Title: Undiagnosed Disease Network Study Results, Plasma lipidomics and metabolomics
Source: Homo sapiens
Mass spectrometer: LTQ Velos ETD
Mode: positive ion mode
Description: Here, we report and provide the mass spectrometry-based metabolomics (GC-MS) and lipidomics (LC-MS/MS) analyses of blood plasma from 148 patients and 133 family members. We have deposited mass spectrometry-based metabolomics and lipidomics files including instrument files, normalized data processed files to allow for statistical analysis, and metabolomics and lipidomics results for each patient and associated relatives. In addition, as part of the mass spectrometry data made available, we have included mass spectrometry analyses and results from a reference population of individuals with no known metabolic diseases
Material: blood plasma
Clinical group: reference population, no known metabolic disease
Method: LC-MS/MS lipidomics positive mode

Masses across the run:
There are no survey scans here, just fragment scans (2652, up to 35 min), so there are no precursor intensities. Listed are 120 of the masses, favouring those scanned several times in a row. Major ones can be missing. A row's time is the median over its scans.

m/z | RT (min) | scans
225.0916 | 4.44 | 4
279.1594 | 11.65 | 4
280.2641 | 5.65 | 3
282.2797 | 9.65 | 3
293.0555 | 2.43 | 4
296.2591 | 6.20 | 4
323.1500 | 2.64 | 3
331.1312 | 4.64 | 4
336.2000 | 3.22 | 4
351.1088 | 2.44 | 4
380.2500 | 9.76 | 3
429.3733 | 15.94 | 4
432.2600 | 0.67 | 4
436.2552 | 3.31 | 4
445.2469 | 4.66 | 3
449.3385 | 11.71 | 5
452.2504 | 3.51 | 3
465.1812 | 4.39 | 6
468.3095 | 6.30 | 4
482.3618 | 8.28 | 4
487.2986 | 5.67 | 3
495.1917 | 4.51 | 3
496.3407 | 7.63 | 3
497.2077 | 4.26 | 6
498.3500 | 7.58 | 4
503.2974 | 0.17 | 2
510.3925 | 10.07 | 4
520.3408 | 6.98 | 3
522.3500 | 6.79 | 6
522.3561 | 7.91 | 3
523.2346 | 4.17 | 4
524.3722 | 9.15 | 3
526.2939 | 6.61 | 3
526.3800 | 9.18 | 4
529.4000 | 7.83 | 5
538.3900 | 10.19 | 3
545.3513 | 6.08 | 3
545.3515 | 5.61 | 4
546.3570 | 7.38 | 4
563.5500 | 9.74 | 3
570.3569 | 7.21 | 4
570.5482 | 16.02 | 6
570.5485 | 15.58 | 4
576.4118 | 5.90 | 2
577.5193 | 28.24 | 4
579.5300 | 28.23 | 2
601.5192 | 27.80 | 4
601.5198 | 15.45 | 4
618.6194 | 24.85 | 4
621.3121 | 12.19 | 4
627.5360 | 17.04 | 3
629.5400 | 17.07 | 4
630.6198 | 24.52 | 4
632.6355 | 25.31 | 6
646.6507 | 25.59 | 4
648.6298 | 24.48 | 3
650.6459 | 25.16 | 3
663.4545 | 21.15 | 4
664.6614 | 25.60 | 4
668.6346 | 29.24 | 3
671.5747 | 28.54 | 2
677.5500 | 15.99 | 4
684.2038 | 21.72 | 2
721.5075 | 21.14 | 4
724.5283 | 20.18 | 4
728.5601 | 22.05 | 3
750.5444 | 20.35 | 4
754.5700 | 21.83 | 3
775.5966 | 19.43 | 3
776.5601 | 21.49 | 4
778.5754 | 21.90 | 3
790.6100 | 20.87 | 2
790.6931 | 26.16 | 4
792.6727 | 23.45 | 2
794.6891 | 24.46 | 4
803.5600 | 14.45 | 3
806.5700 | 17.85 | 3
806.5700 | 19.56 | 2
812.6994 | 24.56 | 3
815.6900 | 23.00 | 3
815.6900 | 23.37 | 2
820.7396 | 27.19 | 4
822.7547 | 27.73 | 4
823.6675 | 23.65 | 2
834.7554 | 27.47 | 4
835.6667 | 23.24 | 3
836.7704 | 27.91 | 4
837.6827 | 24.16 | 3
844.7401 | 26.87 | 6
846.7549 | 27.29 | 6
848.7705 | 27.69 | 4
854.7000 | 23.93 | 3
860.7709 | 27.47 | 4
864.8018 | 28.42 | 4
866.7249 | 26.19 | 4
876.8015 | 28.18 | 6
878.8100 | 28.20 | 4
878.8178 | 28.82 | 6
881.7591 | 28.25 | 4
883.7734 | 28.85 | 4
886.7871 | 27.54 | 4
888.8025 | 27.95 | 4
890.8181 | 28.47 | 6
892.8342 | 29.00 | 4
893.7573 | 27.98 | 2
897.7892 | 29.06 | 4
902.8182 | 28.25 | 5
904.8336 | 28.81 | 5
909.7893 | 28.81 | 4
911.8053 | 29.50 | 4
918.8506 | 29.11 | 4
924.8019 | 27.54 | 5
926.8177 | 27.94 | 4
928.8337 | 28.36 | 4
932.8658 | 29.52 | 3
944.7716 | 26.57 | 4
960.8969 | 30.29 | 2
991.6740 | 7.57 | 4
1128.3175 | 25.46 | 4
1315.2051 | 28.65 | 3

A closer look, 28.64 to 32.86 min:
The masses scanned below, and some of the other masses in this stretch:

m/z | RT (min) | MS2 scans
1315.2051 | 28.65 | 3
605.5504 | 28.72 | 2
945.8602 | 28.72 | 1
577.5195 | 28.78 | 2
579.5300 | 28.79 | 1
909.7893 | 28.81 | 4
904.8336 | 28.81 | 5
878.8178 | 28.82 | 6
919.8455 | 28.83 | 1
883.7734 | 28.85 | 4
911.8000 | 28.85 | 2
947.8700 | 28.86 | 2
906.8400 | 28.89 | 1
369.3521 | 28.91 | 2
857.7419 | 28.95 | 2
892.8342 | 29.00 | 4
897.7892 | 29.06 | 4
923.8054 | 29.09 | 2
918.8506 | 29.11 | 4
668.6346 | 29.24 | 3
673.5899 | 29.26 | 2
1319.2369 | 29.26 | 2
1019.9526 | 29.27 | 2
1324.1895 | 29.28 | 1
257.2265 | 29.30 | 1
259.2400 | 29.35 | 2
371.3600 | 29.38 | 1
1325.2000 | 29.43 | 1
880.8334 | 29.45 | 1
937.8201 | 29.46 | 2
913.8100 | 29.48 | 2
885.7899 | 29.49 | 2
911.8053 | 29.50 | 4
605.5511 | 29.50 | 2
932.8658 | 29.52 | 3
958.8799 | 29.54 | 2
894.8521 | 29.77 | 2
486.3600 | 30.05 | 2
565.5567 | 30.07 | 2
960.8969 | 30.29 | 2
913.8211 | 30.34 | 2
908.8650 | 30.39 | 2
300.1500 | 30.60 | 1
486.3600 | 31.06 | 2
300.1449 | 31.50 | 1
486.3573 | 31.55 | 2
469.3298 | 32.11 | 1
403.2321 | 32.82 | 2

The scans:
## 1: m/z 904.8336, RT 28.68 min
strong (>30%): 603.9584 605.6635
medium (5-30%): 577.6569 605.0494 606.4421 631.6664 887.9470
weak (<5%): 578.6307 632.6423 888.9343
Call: Best ion formula, uncertain: C57H110NO6+.

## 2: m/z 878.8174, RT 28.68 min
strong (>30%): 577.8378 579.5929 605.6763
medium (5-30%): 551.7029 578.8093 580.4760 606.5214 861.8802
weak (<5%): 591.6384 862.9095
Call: Best ion formula, uncertain: C55H108NO6+.

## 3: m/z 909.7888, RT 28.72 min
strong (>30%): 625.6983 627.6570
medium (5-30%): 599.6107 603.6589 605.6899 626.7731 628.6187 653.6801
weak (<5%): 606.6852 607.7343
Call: Ion formula C57H106NaO6+; adduct and structure open. A better scan would help confirm this.

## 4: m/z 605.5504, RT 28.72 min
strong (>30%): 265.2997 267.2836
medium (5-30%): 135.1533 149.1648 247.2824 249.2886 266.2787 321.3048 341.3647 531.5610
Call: Ion formula C39H73O4+; adduct and structure open. A better scan would help confirm this.

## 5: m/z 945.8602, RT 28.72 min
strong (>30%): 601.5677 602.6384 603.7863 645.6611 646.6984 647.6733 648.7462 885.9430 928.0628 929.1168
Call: Best ion formula, uncertain: C59H113N2O6+. Another ion of the same compound would help confirm this.

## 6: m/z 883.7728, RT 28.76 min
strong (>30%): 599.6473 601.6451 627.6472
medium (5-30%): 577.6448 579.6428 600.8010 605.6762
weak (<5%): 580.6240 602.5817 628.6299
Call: Likely formula C55H104O6 ([M+Na]+, ion C55H104NaO6+). A better scan would help confirm this.
Assigned peaks: 627.6472 C44H83O+ | 579.6428 C40H83O+

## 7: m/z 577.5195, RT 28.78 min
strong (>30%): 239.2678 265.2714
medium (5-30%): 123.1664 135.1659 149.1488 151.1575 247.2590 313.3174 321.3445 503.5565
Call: Ion formula C37H69O4+; adduct and structure open. A better scan would help confirm this.

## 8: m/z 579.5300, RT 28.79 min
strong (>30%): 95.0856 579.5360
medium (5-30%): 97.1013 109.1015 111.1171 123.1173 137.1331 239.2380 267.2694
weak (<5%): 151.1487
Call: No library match. No confident formula. Small ions: 151.1487 C11H19+, 137.1331 C10H17+, 123.1173 C9H15+, 111.1171 C8H15+, 109.1015 C8H13+, 97.1013 C7H13+, 95.0856 C7H11+.

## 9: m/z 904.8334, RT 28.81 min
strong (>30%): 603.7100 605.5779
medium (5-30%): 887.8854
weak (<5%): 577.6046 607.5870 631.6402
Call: Best ion formula, uncertain: C57H110NO6+.

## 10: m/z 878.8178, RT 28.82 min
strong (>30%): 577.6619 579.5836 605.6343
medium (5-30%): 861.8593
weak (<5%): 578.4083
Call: Elutes with scan 6, and together they fit one molecule, C55H104O6, as [M+Na]+ there and [M+NH4]+ here. So this ion is probably C55H108NO6+.

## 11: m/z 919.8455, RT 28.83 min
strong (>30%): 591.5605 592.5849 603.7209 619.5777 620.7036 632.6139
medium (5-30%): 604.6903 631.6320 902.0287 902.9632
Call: Best ion formula, uncertain: C57H111N2O6+. Another ion of the same compound would help confirm this.

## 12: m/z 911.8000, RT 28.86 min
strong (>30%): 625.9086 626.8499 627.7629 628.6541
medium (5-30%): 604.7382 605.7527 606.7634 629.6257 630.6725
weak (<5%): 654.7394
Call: Best ion formula, uncertain: C57H108NaO6+. A better scan would help confirm this.

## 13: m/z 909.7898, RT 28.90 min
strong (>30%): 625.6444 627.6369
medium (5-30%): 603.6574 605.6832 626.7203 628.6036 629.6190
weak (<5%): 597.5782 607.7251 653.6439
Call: Ion formula C57H106NaO6+; adduct and structure open. A better scan would help confirm this.

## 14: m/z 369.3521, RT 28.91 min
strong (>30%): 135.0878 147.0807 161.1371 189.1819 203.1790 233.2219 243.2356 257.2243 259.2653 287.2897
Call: Best ion formula, uncertain: C27H45+. A better scan would help confirm this. Some main peaks are unassigned, so the spectrum may be mixed.

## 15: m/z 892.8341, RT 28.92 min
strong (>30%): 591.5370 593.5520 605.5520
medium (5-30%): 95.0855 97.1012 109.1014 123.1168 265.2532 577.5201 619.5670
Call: triacylglycerol; TG 53:1; C56H106O6; [M+NH4]+.
Assigned peaks: 619.5670 C40H75O4+ | 605.5520 C39H73O4+ | 593.5520 C38H73O4+ | 591.5370 C38H71O4+ | 577.5201 C37H69O4+ | 265.2532 C18H33O+ | 123.1168 C9H15+ | 109.1014 C8H13+ | 97.1012 C7H13+ | 95.0855 C7H11+

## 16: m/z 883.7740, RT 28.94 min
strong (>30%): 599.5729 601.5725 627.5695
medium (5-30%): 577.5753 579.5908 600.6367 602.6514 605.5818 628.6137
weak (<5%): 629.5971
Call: Likely formula C55H104O6 ([M+Na]+, ion C55H104NaO6+). Class: Glycerolipids. A better scan would help confirm this.
Assigned peaks: 627.5695 C40H76NaO3+ | 599.5729 C39H76NaO2+

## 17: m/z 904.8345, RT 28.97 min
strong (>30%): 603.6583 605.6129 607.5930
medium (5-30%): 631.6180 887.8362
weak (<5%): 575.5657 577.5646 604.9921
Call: Best ion formula, uncertain: C57H110NO6+.

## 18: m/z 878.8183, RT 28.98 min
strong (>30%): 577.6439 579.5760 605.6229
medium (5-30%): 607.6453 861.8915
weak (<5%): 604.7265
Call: This mass peaks at the same time as that of scan 6, and the two masses fit one molecule, C55H104O6, as [M+Na]+ there and [M+NH4]+ here. That would make the ion C55H108NO6+.

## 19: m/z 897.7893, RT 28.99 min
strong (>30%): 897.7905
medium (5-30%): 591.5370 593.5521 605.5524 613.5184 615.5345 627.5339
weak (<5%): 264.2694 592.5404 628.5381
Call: Appears at about the same time as scan 15, and the two masses fit one molecule, C56H106O6, as [M+NH4]+ there and [M+Na]+ here. The ion is then C56H106NaO6+.
Assigned peaks: 897.7905 C56H106NaO6+ (precursor) | 627.5339 C39H72NaO4+ | 613.5184 C38H70NaO4+ | 605.5524 C39H73O4+ | 593.5521 C38H73O4+ | 591.5370 C38H71O4+

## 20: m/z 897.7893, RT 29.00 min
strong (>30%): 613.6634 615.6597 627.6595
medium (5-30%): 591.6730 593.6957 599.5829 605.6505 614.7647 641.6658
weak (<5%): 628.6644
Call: Elutes with scan 15, and together they fit one molecule, C56H106O6, as [M+NH4]+ there and [M+Na]+ here. The ion is then C56H106NaO6+.

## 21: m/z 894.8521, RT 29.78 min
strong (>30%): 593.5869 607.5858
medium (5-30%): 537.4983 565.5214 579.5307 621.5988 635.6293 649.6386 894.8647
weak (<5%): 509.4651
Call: Best ion formula, uncertain: C56H112NO6+.
Assigned peaks: 593.5869 C39H77O3+ | 565.5214 C36H69O4+

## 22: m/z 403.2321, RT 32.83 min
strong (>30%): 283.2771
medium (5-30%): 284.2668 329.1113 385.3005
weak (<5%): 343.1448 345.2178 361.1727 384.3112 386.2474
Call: Best ion formula, uncertain: C20H35O8+. A better scan would help confirm this. Some main peaks are unassigned, so the spectrum may be mixed.

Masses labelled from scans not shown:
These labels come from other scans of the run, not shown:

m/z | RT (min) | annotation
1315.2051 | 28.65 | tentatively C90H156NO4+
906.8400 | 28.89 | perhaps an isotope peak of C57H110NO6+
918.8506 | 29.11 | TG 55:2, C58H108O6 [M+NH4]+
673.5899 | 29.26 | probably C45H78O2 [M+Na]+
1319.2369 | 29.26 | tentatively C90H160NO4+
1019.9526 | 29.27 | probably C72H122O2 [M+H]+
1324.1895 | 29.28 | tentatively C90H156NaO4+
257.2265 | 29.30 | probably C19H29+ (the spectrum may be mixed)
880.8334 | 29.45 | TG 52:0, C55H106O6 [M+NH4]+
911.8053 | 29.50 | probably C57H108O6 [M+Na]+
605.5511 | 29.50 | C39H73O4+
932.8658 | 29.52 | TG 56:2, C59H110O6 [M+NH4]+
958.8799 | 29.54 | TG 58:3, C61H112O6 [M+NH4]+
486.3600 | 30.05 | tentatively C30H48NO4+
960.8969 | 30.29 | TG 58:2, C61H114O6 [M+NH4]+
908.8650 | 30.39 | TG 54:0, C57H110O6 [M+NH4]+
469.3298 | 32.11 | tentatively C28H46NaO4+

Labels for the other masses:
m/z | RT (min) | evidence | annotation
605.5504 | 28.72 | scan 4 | probably C39H73O4+
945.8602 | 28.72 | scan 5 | tentatively C59H113N2O6+
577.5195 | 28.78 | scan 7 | probably C37H69O4+
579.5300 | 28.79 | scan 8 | unassigned
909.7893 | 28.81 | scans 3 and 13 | probably C57H106NaO6+
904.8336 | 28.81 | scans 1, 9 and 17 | tentatively C57H110NO6+
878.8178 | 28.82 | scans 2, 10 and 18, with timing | probably [M+NH4]+ of the molecule that gives 883.7734 (C55H104O6)
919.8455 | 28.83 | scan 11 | tentatively C57H111N2O6+
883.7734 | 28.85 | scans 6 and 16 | probably C55H104O6 [M+Na]+
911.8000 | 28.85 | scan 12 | tentatively C57H108NaO6+
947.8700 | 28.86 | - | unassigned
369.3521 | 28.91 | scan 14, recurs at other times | tentatively C27H45+ (the spectrum may be mixed) (perhaps background, or a peak's tail)
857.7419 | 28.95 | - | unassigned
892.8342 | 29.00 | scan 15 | TG 53:1, C56H106O6 [M+NH4]+
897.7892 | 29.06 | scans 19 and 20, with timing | probably [M+Na]+ of the molecule that gives 892.8342 (TG 53:1)
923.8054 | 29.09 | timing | probably [M+Na]+ of the molecule that gives 918.8506 (TG 55:2)
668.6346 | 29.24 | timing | probably [M+NH4]+ of the molecule that gives 673.5899 (C45H78O2)
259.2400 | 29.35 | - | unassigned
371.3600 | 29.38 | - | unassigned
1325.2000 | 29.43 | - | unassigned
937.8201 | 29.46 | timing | probably [M+Na]+ of the molecule that gives 932.8658 (TG 56:2)
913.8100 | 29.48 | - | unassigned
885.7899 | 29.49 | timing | probably [M+Na]+ of the molecule that gives 880.8334 (TG 52:0)
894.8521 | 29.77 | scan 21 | tentatively C56H112NO6+
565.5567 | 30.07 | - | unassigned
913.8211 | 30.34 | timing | probably [M+Na]+ of the molecule that gives 908.8650 (TG 54:0)
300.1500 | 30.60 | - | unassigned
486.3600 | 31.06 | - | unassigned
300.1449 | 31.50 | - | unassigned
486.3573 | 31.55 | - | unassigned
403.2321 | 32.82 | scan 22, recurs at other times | tentatively C20H35O8+ (the spectrum may be mixed) (perhaps background, or a peak's tail)

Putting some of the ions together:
- At 28.85 min, 2 masses probably come from one molecule, C55H104O6: 883.7734 [M+Na]+ and 878.8178 [M+NH4]+.
- At 29.00 min, 2 masses probably come from one molecule, TG 53:1 (C56H106O6): 892.8342 [M+NH4]+ and 897.7892 [M+Na]+.
- At 29.11 min, 2 masses probably come from one molecule, TG 55:2 (C58H108O6): 918.8506 [M+NH4]+ and 923.8054 [M+Na]+.
- At 29.26 min, 2 masses probably come from one molecule, C45H78O2: 673.5899 [M+Na]+ and 668.6346 [M+NH4]+.
- At 29.45 min, 2 masses probably come from one molecule, TG 52:0 (C55H106O6): 880.8334 [M+NH4]+ and 885.7899 [M+Na]+.
- At 29.52 min, 2 masses probably come from one molecule, TG 56:2 (C59H110O6): 932.8658 [M+NH4]+ and 937.8201 [M+Na]+.
- At 30.39 min, 2 masses probably come from one molecule, TG 54:0 (C57H110O6): 908.8650 [M+NH4]+ and 913.8211 [M+Na]+.